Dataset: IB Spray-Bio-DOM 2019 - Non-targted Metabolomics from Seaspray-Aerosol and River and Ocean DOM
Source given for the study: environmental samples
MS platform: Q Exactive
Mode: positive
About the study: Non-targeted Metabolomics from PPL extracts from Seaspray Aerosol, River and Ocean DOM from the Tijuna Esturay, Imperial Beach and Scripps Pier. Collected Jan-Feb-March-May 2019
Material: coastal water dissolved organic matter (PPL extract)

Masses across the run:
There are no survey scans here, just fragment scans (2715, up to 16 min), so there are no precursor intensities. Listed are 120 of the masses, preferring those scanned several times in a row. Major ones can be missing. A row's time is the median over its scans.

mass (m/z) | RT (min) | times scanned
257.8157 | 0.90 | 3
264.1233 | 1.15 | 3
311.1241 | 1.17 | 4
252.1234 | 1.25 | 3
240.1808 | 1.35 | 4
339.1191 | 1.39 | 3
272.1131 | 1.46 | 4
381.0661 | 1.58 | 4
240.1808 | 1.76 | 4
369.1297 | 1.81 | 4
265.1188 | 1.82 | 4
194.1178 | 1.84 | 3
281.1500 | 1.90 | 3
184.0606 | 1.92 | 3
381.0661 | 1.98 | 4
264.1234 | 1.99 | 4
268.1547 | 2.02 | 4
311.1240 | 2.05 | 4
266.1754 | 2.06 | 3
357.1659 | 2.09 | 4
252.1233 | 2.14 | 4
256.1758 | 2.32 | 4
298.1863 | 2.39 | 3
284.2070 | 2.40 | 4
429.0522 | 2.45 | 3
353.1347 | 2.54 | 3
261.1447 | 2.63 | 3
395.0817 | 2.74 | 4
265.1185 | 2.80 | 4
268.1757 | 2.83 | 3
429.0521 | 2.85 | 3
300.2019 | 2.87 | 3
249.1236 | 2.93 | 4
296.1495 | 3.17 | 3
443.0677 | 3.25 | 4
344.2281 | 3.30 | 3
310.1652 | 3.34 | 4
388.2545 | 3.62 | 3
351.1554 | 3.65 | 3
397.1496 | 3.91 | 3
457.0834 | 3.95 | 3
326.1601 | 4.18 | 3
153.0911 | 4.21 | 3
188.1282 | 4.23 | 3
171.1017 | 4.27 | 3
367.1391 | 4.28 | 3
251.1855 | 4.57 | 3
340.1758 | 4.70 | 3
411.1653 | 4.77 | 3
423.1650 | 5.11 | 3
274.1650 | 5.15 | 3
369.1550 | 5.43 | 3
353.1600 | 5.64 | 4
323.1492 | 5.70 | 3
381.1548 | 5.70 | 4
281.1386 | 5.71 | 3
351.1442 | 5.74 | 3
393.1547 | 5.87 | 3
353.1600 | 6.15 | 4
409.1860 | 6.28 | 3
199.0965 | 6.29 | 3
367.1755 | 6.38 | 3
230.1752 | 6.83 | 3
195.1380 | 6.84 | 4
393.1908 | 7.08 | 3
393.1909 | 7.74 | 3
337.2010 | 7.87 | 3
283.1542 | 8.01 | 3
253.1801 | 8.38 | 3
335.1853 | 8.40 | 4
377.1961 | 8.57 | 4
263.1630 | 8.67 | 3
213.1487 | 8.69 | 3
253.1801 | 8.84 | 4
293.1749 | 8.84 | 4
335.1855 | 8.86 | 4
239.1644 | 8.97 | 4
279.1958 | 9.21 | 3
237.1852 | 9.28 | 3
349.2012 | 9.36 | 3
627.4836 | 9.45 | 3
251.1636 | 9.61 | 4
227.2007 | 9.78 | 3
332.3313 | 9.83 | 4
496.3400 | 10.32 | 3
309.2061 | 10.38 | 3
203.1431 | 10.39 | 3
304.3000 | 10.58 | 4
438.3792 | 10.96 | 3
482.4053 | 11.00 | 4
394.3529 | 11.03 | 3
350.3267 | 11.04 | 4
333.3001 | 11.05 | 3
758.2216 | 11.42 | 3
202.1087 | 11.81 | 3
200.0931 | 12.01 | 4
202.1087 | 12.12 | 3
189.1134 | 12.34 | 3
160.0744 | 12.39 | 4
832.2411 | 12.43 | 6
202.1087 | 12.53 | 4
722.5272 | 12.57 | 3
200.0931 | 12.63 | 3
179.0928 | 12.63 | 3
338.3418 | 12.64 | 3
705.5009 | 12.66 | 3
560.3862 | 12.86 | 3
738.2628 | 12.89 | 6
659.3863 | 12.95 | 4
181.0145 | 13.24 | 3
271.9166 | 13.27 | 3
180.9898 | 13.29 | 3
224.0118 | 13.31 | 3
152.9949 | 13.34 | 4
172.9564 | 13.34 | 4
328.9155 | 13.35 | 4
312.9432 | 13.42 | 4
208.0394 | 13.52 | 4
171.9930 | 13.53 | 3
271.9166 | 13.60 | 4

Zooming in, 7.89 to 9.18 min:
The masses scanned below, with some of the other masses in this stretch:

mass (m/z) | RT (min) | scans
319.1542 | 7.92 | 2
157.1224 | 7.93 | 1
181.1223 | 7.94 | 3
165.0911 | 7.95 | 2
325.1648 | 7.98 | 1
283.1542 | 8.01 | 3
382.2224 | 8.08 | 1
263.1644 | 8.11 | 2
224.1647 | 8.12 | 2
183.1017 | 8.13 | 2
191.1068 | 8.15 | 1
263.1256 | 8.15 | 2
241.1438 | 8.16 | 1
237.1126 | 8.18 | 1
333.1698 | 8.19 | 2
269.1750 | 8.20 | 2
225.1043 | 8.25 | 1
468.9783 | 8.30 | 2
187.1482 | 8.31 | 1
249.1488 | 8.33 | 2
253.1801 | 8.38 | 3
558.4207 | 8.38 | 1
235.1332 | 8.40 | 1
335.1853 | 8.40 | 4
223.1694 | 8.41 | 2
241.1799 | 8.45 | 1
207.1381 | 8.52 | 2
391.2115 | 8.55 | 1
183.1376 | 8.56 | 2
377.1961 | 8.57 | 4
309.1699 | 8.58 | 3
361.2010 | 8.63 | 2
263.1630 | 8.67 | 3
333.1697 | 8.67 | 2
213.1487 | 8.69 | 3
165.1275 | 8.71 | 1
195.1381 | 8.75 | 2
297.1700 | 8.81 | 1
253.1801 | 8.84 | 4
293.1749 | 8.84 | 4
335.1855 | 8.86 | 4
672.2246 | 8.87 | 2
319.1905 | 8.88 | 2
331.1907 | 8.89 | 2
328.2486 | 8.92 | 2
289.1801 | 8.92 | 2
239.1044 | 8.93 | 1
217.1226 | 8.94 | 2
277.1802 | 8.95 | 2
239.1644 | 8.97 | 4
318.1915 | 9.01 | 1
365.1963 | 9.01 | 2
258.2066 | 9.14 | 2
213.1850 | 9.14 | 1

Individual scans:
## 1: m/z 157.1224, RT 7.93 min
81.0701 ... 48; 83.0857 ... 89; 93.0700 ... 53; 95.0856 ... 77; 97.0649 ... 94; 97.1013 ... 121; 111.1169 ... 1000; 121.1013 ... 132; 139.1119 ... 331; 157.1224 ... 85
Likely formula C9H16O2 ([M+H]+, ion C9H17O2+). (p = 0.93).
Candidates for C9H16O2 [M+H]+, with the chance of each: 18% 3-Methyl-4-octanolide, CCCCC1OC(=O)CC1C | 6% 4,4-dimethyl-5-propan-2-yloxolan-2-one, CC(C)C1OC(=O)CC1(C)C | 5% 4-butyl-4-methyloxolan-2-one, CCCCC1(C)COC(=O)C1 | 71% not listed
Fragment ions: m/z 81.0701 C6H9+ loss of C3H8O2 | m/z 83.0857 C6H11+ loss of C3H6O2 | m/z 93.0700 C7H9+ | m/z 95.0856 C7H11+ loss of C2H6O2 | m/z 97.0649 C6H9O+ loss of C3H8O | m/z 97.1013 C7H13+ loss of C2H4O2 | m/z 111.1169 C8H15+ loss of CH2O2 | m/z 139.1119 C9H15O+ loss of H2O | m/z 157.1224 C9H17O2+ (precursor)

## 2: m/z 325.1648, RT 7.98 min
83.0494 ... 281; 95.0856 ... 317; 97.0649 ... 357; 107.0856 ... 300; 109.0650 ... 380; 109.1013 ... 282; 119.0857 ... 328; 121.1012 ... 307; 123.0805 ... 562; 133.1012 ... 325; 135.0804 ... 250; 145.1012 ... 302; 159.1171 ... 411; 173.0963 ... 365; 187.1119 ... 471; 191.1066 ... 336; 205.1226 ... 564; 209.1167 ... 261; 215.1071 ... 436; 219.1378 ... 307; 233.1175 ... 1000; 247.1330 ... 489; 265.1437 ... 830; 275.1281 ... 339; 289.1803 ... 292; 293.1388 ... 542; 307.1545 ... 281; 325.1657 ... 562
Likely formula C17H24O6 ([M+H]+, ion C17H25O6+). (p = 0.84).
Fragment ions: m/z 83.0494 C5H7O+ | m/z 95.0856 C7H11+ | m/z 97.0649 C6H9O+ | m/z 107.0856 C8H11+ | m/z 109.0650 C7H9O+ | m/z 109.1013 C8H13+ | m/z 119.0857 C9H11+ | m/z 133.1012 C10H13+ loss of C7H12O6 | m/z 135.0804 C9H11O+ loss of C8H14O5 | m/z 145.1012 C11H13+ loss of C6H12O6 | m/z 159.1171 C12H15+ loss of C5H10O6 | m/z 173.0963 C12H13O+ loss of C5H12O5 | m/z 187.1119 C13H15O+ loss of C4H10O5 | m/z 191.1066 C12H15O2+ loss of C5H10O4 | m/z 205.1226 C13H17O2+ loss of C4H8O4 | m/z 209.1167 C12H17O3+ loss of C5H8O3 | m/z 215.1071 C14H15O2+ | m/z 219.1378 C14H19O2+ loss of C3H6O4 | m/z 233.1175 C14H17O3+ loss of C3H8O3 | m/z 247.1330 C15H19O3+ loss of C2H6O3 | m/z 265.1437 C15H21O4+ loss of C2H4O2 | m/z 275.1281 C16H19O4+ | m/z 293.1388 C16H21O5+ loss of CH4O | m/z 307.1545 C17H23O5+ loss of H2O | m/z 325.1657 C17H25O6+ (precursor)

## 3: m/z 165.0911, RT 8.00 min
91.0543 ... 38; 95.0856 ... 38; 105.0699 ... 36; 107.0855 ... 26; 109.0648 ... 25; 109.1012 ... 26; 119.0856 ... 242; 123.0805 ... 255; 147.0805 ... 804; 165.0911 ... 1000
The ion is C10H13O2+. (p = 1.00).
Fragment ions: m/z 91.0543 C7H7+ loss of C3H6O2 | m/z 95.0856 C7H11+ loss of C3H2O2 | m/z 105.0699 C8H9+ loss of C2H4O2 | m/z 119.0856 C9H11+ loss of CH2O2 | m/z 147.0805 C10H11O+ loss of H2O | m/z 165.0911 C10H13O2+ (precursor)

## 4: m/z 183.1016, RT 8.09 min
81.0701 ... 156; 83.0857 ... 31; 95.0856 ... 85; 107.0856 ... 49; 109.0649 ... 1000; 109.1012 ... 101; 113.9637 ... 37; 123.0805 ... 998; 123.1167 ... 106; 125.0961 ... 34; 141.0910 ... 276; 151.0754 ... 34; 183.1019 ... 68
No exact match. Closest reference: 2-Methyl-5-(prop-1-en-2-yl)cyclohex-3-enone, C=C(C)C1C=CC(C)C(=O)C1 ([M+H]+ 151.1117), shifted by +31.9898 (+O2). Ion C10H15O3+, neutral C10H14O3. Reads as two more oxygens. Treat the relationship as a lead only.
Fragment ions: m/z 81.0701 C6H9+ loss of C4H6O3 | m/z 95.0856 C7H11+ loss of C3H4O3 | m/z 107.0856 C8H11+ loss of C2H4O3 | m/z 109.0649 C7H9O+ loss of C3H6O2 | m/z 109.1012 C8H13+ loss of C2H2O3 | m/z 141.0910 C8H13O2+ loss of C2H2O | m/z 183.1019 C10H15O3+ (precursor)

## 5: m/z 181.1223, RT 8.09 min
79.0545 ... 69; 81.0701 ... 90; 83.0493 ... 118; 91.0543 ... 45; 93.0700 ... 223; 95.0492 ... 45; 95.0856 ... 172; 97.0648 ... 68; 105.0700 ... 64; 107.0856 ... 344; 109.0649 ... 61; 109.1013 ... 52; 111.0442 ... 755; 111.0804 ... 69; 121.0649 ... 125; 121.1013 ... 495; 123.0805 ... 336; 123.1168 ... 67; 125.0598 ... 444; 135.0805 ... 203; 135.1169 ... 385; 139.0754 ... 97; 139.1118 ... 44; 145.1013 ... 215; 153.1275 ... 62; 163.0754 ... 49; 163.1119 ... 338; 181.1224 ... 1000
The ion is C11H17O2+. (p = 1.00).
Fragment ions: m/z 79.0545 C6H7+ loss of C5H10O2 | m/z 81.0701 C6H9+ loss of C5H8O2 | m/z 83.0493 C5H7O+ loss of C6H10O | m/z 91.0543 C7H7+ loss of C4H10O2 | m/z 93.0700 C7H9+ loss of C4H8O2 | m/z 95.0492 C6H7O+ loss of C5H10O | m/z 95.0856 C7H11+ loss of C4H6O2 | m/z 97.0648 C6H9O+ loss of C5H8O | m/z 105.0700 C8H9+ loss of C3H8O2 | m/z 107.0856 C8H11+ loss of C3H6O2 | m/z 109.0649 C7H9O+ loss of C4H8O | m/z 109.1013 C8H13+ loss of C3H4O2 | m/z 111.0442 C6H7O2+ loss of C5H10 | m/z 111.0804 C7H11O+ loss of C4H6O | m/z 121.0649 C8H9O+ loss of C3H8O | m/z 123.1168 C9H15+ loss of C2H2O2 | m/z 125.0598 C7H9O2+ loss of C4H8 | m/z 135.0805 C9H11O+ loss of C2H6O | m/z 135.1169 C10H15+ loss of CH2O2 | m/z 139.0754 C8H11O2+ loss of C3H6 | m/z 139.1118 C9H15O+ loss of C2H2O | m/z 145.1013 C11H13+ loss of 2 H2O | m/z 153.1275 C10H17O+ loss of CO | m/z 163.1119 C11H15O+ loss of H2O | m/z 181.1224 C11H17O2+ (precursor)

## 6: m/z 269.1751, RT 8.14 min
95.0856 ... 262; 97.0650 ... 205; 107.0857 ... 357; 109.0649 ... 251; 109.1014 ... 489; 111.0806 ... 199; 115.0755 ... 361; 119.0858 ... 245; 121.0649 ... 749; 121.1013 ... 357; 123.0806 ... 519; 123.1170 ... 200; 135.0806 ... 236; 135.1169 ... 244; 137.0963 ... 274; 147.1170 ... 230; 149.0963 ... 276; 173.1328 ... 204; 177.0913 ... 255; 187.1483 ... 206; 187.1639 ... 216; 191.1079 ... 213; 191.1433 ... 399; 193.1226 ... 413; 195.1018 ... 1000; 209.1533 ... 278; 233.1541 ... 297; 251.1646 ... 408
The ion is C15H25O4+. (p = 1.00).
Fragment ions: m/z 95.0856 C7H11+ loss of C8H14O4 | m/z 97.0650 C6H9O+ loss of C9H16O3 | m/z 107.0857 C8H11+ loss of C7H14O4 | m/z 109.0649 C7H9O+ loss of C8H16O3 | m/z 109.1014 C8H13+ loss of C7H12O4 | m/z 111.0806 C7H11O+ loss of C8H14O3 | m/z 115.0755 C6H11O2+ loss of C9H14O2 | m/z 119.0858 C9H11+ loss of C6H14O4 | m/z 121.0649 C8H9O+ loss of C7H16O3 | m/z 123.1170 C9H15+ loss of C6H10O4 | m/z 135.0806 C9H11O+ loss of C6H14O3 | m/z 135.1169 C10H15+ loss of C5H10O4 | m/z 137.0963 C9H13O+ loss of C6H12O3 | m/z 147.1170 C11H15+ loss of C4H10O4 | m/z 149.0963 C10H13O+ loss of C5H12O3 | m/z 173.1328 C13H17+ | m/z 187.1483 C14H19+ | m/z 191.1433 C13H19O+ loss of C2H6O3 | m/z 193.1226 C12H17O2+ loss of C3H8O2 | m/z 195.1018 C11H15O3+ loss of C4H10O | m/z 209.1533 C13H21O2+ loss of C2H4O2 | m/z 233.1541 C15H21O2+ loss of 2 H2O | m/z 251.1646 C15H23O3+ loss of H2O

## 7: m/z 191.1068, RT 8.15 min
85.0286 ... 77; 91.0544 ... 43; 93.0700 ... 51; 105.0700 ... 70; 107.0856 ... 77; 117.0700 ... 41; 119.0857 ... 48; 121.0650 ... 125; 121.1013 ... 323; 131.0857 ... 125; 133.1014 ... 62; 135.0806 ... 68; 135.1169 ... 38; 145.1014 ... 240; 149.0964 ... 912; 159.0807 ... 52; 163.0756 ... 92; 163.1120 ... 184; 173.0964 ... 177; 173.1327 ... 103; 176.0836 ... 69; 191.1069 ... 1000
The ion is C12H15O2+. (p = 1.00).
Fragment ions: m/z 85.0286 C4H5O2+ loss of C8H10 | m/z 91.0544 C7H7+ loss of C5H8O2 | m/z 93.0700 C7H9+ loss of C5H6O2 | m/z 105.0700 C8H9+ loss of C4H6O2 | m/z 107.0856 C8H11+ loss of C4H4O2 | m/z 117.0700 C9H9+ loss of C3H6O2 | m/z 119.0857 C9H11+ loss of C3H4O2 | m/z 121.0650 C8H9O+ loss of C4H6O | m/z 131.0857 C10H11+ loss of C2H4O2 | m/z 133.1014 C10H13+ loss of C2H2O2 | m/z 135.0806 C9H11O+ loss of C3H4O | m/z 135.1169 C10H15+ loss of C2O2 | m/z 145.1014 C11H13+ loss of CH2O2 | m/z 149.0964 C10H13O+ loss of C2H2O | m/z 159.0807 C11H11O+ loss of CH4O | m/z 163.0756 C10H11O2+ loss of C2H4 | m/z 163.1120 C11H15O+ loss of CO | m/z 173.0964 C12H13O+ loss of H2O | m/z 191.1069 C12H15O2+ (precursor)

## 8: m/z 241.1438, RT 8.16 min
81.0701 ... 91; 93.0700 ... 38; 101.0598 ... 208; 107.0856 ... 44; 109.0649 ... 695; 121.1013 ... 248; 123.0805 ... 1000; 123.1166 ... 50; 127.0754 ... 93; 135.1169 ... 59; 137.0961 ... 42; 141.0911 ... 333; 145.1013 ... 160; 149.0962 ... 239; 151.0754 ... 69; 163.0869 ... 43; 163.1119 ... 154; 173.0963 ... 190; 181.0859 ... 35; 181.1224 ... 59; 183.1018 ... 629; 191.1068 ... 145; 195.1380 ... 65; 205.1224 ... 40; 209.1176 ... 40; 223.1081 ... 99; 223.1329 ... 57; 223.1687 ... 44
The ion is C13H21O4+. (p = 1.00).
Fragment ions: m/z 81.0701 C6H9+ loss of C7H12O4 | m/z 101.0598 C5H9O2+ loss of C8H12O2 | m/z 107.0856 C8H11+ loss of C5H10O4 | m/z 109.0649 C7H9O+ loss of C6H12O3 | m/z 123.1166 C9H15+ loss of C4H6O4 | m/z 127.0754 C7H11O2+ loss of C6H10O2 | m/z 135.1169 C10H15+ loss of C3H6O4 | m/z 137.0961 C9H13O+ loss of C4H8O3 | m/z 141.0911 C8H13O2+ loss of C5H8O2 | m/z 145.1013 C11H13+ | m/z 149.0962 C10H13O+ loss of C3H8O3 | m/z 151.0754 C9H11O2+ loss of C4H10O2 | m/z 163.1119 C11H15O+ loss of C2H6O3 | m/z 173.0963 C12H13O+ | m/z 181.1224 C11H17O2+ loss of C2H4O2 | m/z 183.1018 C10H15O3+ loss of C3H6O | m/z 191.1068 C12H15O2+ | m/z 195.1380 C12H19O2+ loss of CH2O2 | m/z 223.1329 C13H19O3+ loss of H2O

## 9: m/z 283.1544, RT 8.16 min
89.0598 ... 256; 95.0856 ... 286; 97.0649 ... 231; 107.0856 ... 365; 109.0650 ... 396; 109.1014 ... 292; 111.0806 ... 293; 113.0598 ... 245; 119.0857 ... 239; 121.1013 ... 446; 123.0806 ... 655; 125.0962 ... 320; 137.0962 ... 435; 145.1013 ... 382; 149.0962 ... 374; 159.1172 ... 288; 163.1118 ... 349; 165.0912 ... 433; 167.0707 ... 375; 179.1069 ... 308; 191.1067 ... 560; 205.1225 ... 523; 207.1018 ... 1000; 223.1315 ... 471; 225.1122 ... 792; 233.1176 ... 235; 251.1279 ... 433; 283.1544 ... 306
Likely formula C15H22O5 ([M+H]+, ion C15H23O5+). (p = 1.00).
Fragment ions: m/z 89.0598 C4H9O2+ loss of C11H14O3 | m/z 95.0856 C7H11+ loss of C8H12O5 | m/z 97.0649 C6H9O+ loss of C9H14O4 | m/z 107.0856 C8H11+ loss of C7H12O5 | m/z 109.0650 C7H9O+ loss of C8H14O4 | m/z 109.1014 C8H13+ loss of C7H10O5 | m/z 111.0806 C7H11O+ loss of C8H12O4 | m/z 113.0598 C6H9O2+ loss of C9H14O3 | m/z 119.0857 C9H11+ loss of C6H12O5 | m/z 125.0962 C8H13O+ loss of C7H10O4 | m/z 137.0962 C9H13O+ loss of C6H10O4 | m/z 145.1013 C11H13+ loss of C4H10O5 | m/z 149.0962 C10H13O+ loss of C5H10O4 | m/z 159.1172 C12H15+ loss of C3H8O5 | m/z 163.1118 C11H15O+ loss of C4H8O4 | m/z 165.0912 C10H13O2+ loss of C5H10O3 | m/z 167.0707 C9H11O3+ loss of C6H12O2 | m/z 179.1069 C11H15O2+ loss of C4H8O3 | m/z 191.1067 C12H15O2+ loss of C3H8O3 | m/z 205.1225 C13H17O2+ loss of C2H6O3 | m/z 207.1018 C12H15O3+ loss of C3H8O2 | m/z 225.1122 C12H17O4+ loss of C3H6O | m/z 233.1176 C14H17O3+ | m/z 251.1279 C14H19O4+ loss of CH4O | m/z 283.1544 C15H23O5+ (precursor)

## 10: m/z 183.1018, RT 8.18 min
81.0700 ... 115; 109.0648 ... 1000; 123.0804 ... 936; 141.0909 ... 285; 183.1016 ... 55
The ion is C10H15O3+. (p = 1.00).
Fragment ions: m/z 81.0700 C6H9+ loss of C4H6O3 | m/z 109.0648 C7H9O+ loss of C3H6O2 | m/z 141.0909 C8H13O2+ loss of C2H2O | m/z 183.1016 C10H15O3+ (precursor)

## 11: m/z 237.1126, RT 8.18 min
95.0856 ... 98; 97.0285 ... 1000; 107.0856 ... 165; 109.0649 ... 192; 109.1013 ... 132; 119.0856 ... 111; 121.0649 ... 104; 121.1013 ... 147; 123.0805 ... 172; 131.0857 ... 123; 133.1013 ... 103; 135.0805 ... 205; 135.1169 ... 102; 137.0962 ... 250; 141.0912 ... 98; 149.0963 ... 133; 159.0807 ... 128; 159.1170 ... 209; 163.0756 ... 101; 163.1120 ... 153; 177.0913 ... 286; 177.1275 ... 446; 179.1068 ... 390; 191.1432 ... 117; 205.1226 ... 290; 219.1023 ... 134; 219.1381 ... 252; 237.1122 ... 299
The ion is C13H17O4+. (p = 1.00).
Fragment ions: m/z 95.0856 C7H11+ loss of C6H6O4 | m/z 97.0285 C5H5O2+ loss of C8H12O2 | m/z 107.0856 C8H11+ loss of C5H6O4 | m/z 109.0649 C7H9O+ loss of C6H8O3 | m/z 109.1013 C8H13+ loss of C5H4O4 | m/z 119.0856 C9H11+ loss of C4H6O4 | m/z 121.0649 C8H9O+ loss of C5H8O3 | m/z 131.0857 C10H11+ loss of C3H6O4 | m/z 133.1013 C10H13+ loss of C3H4O4 | m/z 135.0805 C9H11O+ loss of C4H6O3 | m/z 135.1169 C10H15+ loss of C3H2O4 | m/z 137.0962 C9H13O+ loss of C4H4O3 | m/z 141.0912 C8H13O2+ loss of C5H4O2 | m/z 149.0963 C10H13O+ loss of C3H4O3 | m/z 159.0807 C11H11O+ loss of C2H6O3 | m/z 159.1170 C12H15+ loss of CH2O4 | m/z 163.0756 C10H11O2+ loss of C3H6O2 | m/z 163.1120 C11H15O+ loss of C2H2O3 | m/z 177.0913 C11H13O2+ loss of C2H4O2 | m/z 179.1068 C11H15O2+ loss of C2H2O2 | m/z 219.1023 C13H15O3+ loss of H2O | m/z 237.1122 C13H17O4+ (precursor)

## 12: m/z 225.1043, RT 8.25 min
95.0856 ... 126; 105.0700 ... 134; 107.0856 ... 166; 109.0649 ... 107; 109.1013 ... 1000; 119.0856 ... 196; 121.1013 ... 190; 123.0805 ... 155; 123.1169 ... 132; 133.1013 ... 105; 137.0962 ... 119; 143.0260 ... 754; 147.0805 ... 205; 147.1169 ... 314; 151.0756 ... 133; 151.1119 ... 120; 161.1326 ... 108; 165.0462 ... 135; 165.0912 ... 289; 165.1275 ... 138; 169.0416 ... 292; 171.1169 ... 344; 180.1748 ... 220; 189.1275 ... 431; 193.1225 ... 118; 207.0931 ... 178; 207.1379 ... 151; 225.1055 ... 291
The ion is C14H18K+. This ion alone may not settle the call. (p = 0.96).
Fragment ions: m/z 95.0856 C7H11+ loss of C7H7K | m/z 105.0700 C8H9+ loss of C6H9K | m/z 107.0856 C8H11+ loss of C6H7K | m/z 109.1013 C8H13+ loss of C6H5K | m/z 119.0856 C9H11+ loss of C5H7K | m/z 123.1169 C9H15+ loss of C5H3K | m/z 133.1013 C10H13+ loss of C4H5K | m/z 143.0260 C8H8K+ loss of C6H10 | m/z 147.1169 C11H15+ loss of C3H3K | m/z 161.1326 C12H17+ loss of C2HK | m/z 169.0416 C10H10K+ loss of C4H8 | m/z 171.1169 C13H15+ loss of CH3K | m/z 225.1055 C14H18K+ (precursor)

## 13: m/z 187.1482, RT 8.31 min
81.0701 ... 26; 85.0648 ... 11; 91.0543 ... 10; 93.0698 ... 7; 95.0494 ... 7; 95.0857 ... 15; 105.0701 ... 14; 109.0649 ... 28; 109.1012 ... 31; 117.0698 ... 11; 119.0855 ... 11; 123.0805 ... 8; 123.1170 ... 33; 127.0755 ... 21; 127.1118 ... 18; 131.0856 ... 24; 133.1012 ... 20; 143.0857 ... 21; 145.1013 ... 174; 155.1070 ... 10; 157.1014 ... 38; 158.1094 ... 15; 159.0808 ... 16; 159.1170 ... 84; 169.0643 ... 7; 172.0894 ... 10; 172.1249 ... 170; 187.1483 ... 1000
The ion is C14H19+. (p = 1.00).
Fragment ions: m/z 81.0701 C6H9+ loss of C8H10 | m/z 91.0543 C7H7+ loss of C7H12 | m/z 93.0698 C7H9+ loss of C7H10 | m/z 95.0857 C7H11+ loss of C7H8 | m/z 105.0701 C8H9+ loss of C6H10 | m/z 109.1012 C8H13+ loss of C6H6 | m/z 117.0698 C9H9+ loss of C5H10 | m/z 119.0855 C9H11+ loss of C5H8 | m/z 123.1170 C9H15+ loss of C5H4 | m/z 131.0856 C10H11+ loss of C4H8 | m/z 133.1012 C10H13+ loss of C4H6 | m/z 143.0857 C11H11+ loss of C3H8 | m/z 145.1013 C11H13+ loss of C3H6 | m/z 157.1014 C12H13+ loss of C2H6 | m/z 159.1170 C12H15+ loss of C2H4 | m/z 172.1249 C13H16+• | m/z 187.1483 C14H19+ (precursor)

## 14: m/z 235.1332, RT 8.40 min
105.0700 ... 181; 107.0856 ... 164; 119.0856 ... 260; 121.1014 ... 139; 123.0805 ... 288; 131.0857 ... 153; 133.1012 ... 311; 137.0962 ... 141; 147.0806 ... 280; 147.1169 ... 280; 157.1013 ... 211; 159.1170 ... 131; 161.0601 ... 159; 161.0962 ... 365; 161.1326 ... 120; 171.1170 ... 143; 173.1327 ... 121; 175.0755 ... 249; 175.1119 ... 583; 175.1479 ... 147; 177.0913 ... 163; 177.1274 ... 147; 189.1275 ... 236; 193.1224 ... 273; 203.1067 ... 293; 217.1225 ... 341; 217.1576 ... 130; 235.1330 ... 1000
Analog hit: Eremofortin B | C=C(C)C1CC2(C)C(=CC1=O)C1OC1C(O)C2C | [M+H]+ | delta -14.0157 | -CH2. Ion C14H19O3+, neutral C14H18O3. The formula is firmer than the structure.
Fragment ions: m/z 105.0700 C8H9+ loss of C6H10O3 | m/z 107.0856 C8H11+ loss of C6H8O3 | m/z 119.0856 C9H11+ loss of C5H8O3 | m/z 131.0857 C10H11+ loss of C4H8O3 | m/z 133.1012 C10H13+ loss of C4H6O3 | m/z 137.0962 C9H13O+ loss of C5H6O2 | m/z 147.0806 C10H11O+ loss of C4H8O2 | m/z 147.1169 C11H15+ loss of C3H4O3 | m/z 157.1013 C12H13+ loss of C2H6O3 | m/z 159.1170 C12H15+ loss of C2H4O3 | m/z 161.0962 C11H13O+ loss of C3H6O2 | m/z 161.1326 C12H17+ loss of C2H2O3 | m/z 171.1170 C13H15+ loss of CH2O2 + H2O | m/z 173.1327 C13H17+ loss of CH2O3 | m/z 175.0755 C11H11O2+ loss of C3H8O | m/z 175.1119 C12H15O+ loss of C2H4O2 | m/z 177.0913 C11H13O2+ loss of C3H6O | m/z 177.1274 C12H17O+ loss of C2H2O2 | m/z 189.1275 C13H17O+ loss of CH2O2 | m/z 217.1225 C14H17O2+ loss of H2O | m/z 235.1330 C14H19O3+ (precursor)

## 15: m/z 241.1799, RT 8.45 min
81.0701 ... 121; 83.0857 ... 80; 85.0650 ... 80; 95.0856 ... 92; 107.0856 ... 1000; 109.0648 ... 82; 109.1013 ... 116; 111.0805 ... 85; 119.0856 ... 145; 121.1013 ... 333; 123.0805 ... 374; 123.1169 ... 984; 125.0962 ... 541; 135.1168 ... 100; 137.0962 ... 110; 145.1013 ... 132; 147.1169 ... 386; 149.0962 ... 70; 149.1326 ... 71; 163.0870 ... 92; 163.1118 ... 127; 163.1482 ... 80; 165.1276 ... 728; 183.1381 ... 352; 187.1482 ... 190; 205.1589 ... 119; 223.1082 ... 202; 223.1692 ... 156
The ion is C14H25O3+. (p = 1.00).
Fragment ions: m/z 81.0701 C6H9+ loss of C8H16O3 | m/z 83.0857 C6H11+ loss of C8H14O3 | m/z 85.0650 C5H9O+ loss of C9H16O2 | m/z 95.0856 C7H11+ loss of C7H14O3 | m/z 107.0856 C8H11+ loss of C6H14O3 | m/z 109.0648 C7H9O+ loss of C7H16O2 | m/z 109.1013 C8H13+ loss of C6H12O3 | m/z 111.0805 C7H11O+ loss of C7H14O2 | m/z 119.0856 C9H11+ | m/z 123.1169 C9H15+ loss of C5H10O3 | m/z 125.0962 C8H13O+ loss of C6H12O2 | m/z 135.1168 C10H15+ loss of C4H10O3 | m/z 137.0962 C9H13O+ loss of C5H12O2 | m/z 145.1013 C11H13+ | m/z 147.1169 C11H15+ | m/z 149.1326 C11H17+ loss of C3H8O3 | m/z 163.1118 C11H15O+ | m/z 163.1482 C12H19+ loss of C2H6O3 | m/z 165.1276 C11H17O+ loss of C3H8O2 | m/z 183.1381 C11H19O2+ loss of C3H6O | m/z 187.1482 C14H19+ loss of 3 H2O | m/z 205.1589 C14H21O+ loss of 2 H2O | m/z 223.1692 C14H23O2+ loss of H2O

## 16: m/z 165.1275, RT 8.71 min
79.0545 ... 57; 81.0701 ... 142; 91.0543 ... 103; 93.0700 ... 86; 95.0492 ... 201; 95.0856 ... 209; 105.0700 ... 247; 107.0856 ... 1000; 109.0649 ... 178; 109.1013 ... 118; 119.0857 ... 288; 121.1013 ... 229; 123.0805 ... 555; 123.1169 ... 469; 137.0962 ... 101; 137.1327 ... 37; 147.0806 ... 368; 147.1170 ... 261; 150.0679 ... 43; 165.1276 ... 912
The ion is C11H17O+. (p = 1.00).
Fragment ions: m/z 79.0545 C6H7+ loss of C5H10O | m/z 81.0701 C6H9+ loss of C5H8O | m/z 91.0543 C7H7+ loss of C4H10O | m/z 93.0700 C7H9+ loss of C4H8O | m/z 95.0492 C6H7O+ loss of C5H10 | m/z 95.0856 C7H11+ loss of C4H6O | m/z 105.0700 C8H9+ loss of C3H8O | m/z 107.0856 C8H11+ loss of C3H6O | m/z 109.0649 C7H9O+ loss of C4H8 | m/z 109.1013 C8H13+ loss of C3H4O | m/z 119.0857 C9H11+ loss of C2H6O | m/z 123.1169 C9H15+ loss of C2H2O | m/z 137.0962 C9H13O+ loss of C2H4 | m/z 147.1170 C11H15+ loss of H2O | m/z 165.1276 C11H17O+ (precursor)

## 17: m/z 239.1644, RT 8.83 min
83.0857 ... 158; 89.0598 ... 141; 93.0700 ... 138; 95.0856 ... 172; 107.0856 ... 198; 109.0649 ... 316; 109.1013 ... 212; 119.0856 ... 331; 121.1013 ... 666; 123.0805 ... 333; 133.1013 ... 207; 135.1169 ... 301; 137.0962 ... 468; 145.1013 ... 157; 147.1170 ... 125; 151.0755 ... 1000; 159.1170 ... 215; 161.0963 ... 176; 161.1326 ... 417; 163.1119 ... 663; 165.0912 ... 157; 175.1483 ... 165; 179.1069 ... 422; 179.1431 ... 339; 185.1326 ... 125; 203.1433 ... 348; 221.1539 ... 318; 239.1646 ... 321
Level 3: related to the [M+H]+ ion of Walleminone, C=C1CC(O)C(O)C(C)C(=O)CC2C1CC2(C)C, with -CH2 (-14.0157 Da). So [M+H]+ of C14H22O3. Suggests one CH2 fewer (demethylated form or lower homolog). The formula is firmer than the structure.
Fragment ions: m/z 83.0857 C6H11+ loss of C8H12O3 | m/z 93.0700 C7H9+ loss of C7H14O3 | m/z 95.0856 C7H11+ loss of C7H12O3 | m/z 107.0856 C8H11+ loss of C6H12O3 | m/z 109.0649 C7H9O+ loss of C7H14O2 | m/z 109.1013 C8H13+ loss of C6H10O3 | m/z 119.0856 C9H11+ loss of C5H12O3 | m/z 133.1013 C10H13+ loss of C4H10O3 | m/z 135.1169 C10H15+ loss of C4H8O3 | m/z 137.0962 C9H13O+ loss of C5H10O2 | m/z 145.1013 C11H13+ | m/z 147.1170 C11H15+ loss of C3H8O3 | m/z 151.0755 C9H11O2+ loss of C5H12O | m/z 161.0963 C11H13O+ | m/z 161.1326 C12H17+ loss of C2H6O3 | m/z 163.1119 C11H15O+ loss of C3H8O2 | m/z 165.0912 C10H13O2+ loss of C4H10O | m/z 175.1483 C13H19+ loss of CH2O2 + H2O | m/z 179.1069 C11H15O2+ loss of C3H8O | m/z 179.1431 C12H19O+ loss of C2H4O2 | m/z 203.1433 C14H19O+ loss of 2 H2O | m/z 221.1539 C14H21O2+ loss of H2O | m/z 239.1646 C14H23O3+ (precursor)

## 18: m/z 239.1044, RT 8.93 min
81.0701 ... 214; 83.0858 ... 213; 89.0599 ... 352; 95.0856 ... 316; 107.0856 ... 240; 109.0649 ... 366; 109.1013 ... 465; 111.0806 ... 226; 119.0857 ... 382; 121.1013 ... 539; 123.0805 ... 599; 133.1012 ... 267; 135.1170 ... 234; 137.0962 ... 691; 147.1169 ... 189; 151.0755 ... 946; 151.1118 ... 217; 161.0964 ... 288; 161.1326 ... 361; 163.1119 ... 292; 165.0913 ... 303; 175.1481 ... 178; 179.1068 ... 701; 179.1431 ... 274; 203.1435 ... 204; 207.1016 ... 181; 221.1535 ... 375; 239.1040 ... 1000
The ion is C14H16NaO2+. This ion alone may not settle the call. (p = 0.96).
Fragment ions: m/z 81.0701 C6H9+ loss of C8H7NaO2 | m/z 83.0858 C6H11+ loss of C8H5NaO2 | m/z 95.0856 C7H11+ loss of C7H5NaO2 | m/z 107.0856 C8H11+ loss of C6H5NaO2 | m/z 109.0649 C7H9O+ loss of C7H7NaO | m/z 109.1013 C8H13+ loss of C6H3NaO2 | m/z 111.0806 C7H11O+ loss of C7H5NaO | m/z 119.0857 C9H11+ loss of C5H5NaO2 | m/z 133.1012 C10H13+ loss of C4H3NaO2 | m/z 135.1170 C10H15+ loss of C4HNaO2 | m/z 137.0962 C9H13O+ loss of C5H3NaO | m/z 147.1169 C11H15+ loss of C3HNaO2 | m/z 151.0755 C9H11O2+ loss of C5H5Na | m/z 151.1118 C10H15O+ loss of C4HNaO | m/z 161.0964 C11H13O+ loss of C3H3NaO | m/z 163.1119 C11H15O+ loss of C3HNaO | m/z 165.0913 C10H13O2+ loss of C4H3Na | m/z 179.1068 C11H15O2+ loss of C3HNa | m/z 239.1040 C14H16NaO2+ (precursor)

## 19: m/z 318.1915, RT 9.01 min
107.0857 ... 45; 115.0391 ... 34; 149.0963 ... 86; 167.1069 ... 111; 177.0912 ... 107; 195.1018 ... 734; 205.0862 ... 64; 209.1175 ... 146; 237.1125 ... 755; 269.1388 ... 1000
Likely formula C15H24O6 ([M+NH4]+, ion C15H28NO6+). (p = 0.99).
Fragment ions: m/z 107.0857 C8H11+ | m/z 149.0963 C10H13O+ | m/z 167.1069 C10H15O2+ loss of C5H13NO4 | m/z 205.0862 C12H13O3+ | m/z 209.1175 C12H17O3+ | m/z 237.1125 C13H17O4+ | m/z 269.1388 C14H21O5+

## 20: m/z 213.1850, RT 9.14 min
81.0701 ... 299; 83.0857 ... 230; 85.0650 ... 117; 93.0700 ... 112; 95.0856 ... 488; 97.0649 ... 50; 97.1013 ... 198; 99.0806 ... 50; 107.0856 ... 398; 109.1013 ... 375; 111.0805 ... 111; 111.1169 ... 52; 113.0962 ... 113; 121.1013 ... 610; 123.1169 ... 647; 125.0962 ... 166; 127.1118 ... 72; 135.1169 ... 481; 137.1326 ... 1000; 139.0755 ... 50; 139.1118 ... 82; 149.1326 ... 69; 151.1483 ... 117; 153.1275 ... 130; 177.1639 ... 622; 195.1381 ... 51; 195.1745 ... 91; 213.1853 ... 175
Likely formula C13H24O2 ([M+H]+, ion C13H25O2+). (p = 0.97).
Fragment ions: m/z 81.0701 C6H9+ loss of C7H16O2 | m/z 83.0857 C6H11+ loss of C7H14O2 | m/z 85.0650 C5H9O+ loss of C8H16O | m/z 93.0700 C7H9+ | m/z 95.0856 C7H11+ loss of C6H14O2 | m/z 97.0649 C6H9O+ loss of C7H16O | m/z 97.1013 C7H13+ loss of C6H12O2 | m/z 99.0806 C6H11O+ loss of C7H14O | m/z 107.0856 C8H11+ | m/z 109.1013 C8H13+ loss of C5H12O2 | m/z 111.0805 C7H11O+ loss of C6H14O | m/z 111.1169 C8H15+ loss of C5H10O2 | m/z 113.0962 C7H13O+ loss of C6H12O | m/z 123.1169 C9H15+ loss of C4H10O2 | m/z 125.0962 C8H13O+ loss of C5H12O | m/z 127.1118 C8H15O+ loss of C5H10O | m/z 135.1169 C10H15+ | m/z 137.1326 C10H17+ loss of C3H8O2 | m/z 139.1118 C9H15O+ loss of C4H10O | m/z 149.1326 C11H17+ | m/z 151.1483 C11H19+ loss of C2H6O2 | m/z 153.1275 C10H17O+ loss of C3H8O | m/z 177.1639 C13H21+ loss of 2 H2O | m/z 195.1745 C13H23O+ loss of H2O | m/z 213.1853 C13H25O2+ (precursor)

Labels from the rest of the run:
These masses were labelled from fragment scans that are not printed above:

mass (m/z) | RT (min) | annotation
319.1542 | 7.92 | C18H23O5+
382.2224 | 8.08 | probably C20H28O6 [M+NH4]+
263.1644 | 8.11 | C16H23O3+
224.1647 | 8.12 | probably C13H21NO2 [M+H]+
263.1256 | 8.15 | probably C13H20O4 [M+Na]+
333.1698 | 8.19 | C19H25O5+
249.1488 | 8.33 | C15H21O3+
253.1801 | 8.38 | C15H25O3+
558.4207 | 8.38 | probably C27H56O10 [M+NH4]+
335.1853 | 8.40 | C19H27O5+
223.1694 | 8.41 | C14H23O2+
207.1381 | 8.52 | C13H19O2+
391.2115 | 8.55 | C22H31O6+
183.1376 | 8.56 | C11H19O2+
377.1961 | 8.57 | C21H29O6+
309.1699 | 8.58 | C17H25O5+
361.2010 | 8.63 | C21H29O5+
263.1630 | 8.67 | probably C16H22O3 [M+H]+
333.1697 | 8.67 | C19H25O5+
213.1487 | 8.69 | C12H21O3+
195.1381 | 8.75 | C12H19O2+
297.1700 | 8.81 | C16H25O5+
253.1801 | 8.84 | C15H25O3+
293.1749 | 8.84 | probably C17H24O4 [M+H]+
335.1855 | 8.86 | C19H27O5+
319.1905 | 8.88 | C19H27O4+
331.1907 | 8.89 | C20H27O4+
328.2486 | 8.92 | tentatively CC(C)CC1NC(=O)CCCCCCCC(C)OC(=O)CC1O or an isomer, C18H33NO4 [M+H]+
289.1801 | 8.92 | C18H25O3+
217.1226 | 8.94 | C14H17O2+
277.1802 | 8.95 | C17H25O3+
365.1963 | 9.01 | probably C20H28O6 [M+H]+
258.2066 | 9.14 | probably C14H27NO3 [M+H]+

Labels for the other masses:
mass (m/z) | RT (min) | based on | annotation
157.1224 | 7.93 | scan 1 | probably C9H16O2 [M+H]+
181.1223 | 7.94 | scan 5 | C11H17O2+
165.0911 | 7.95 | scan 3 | C10H13O2+
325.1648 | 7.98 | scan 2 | probably C17H24O6 [M+H]+
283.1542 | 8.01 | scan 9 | probably C15H22O5 [M+H]+
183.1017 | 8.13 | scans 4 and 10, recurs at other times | probably C10H14O3 [M+H]+ (perhaps background, or a peak's tail)
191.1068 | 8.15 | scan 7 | C12H15O2+
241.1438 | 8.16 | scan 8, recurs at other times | C13H21O4+ (perhaps background, or a peak's tail)
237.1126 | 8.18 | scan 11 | C13H17O4+
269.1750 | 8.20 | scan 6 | C15H25O4+
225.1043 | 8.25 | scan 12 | probably C14H18K+
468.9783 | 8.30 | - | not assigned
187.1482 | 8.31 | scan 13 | C14H19+
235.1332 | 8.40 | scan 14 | probably C14H18O3 [M+H]+
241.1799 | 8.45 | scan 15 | C14H25O3+
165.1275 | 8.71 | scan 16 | C11H17O+
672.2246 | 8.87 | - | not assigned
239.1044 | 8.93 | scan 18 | probably C14H16NaO2+
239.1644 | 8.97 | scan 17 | probably C14H22O3 [M+H]+
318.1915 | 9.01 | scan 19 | probably C15H24O6 [M+NH4]+
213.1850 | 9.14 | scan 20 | probably C13H24O2 [M+H]+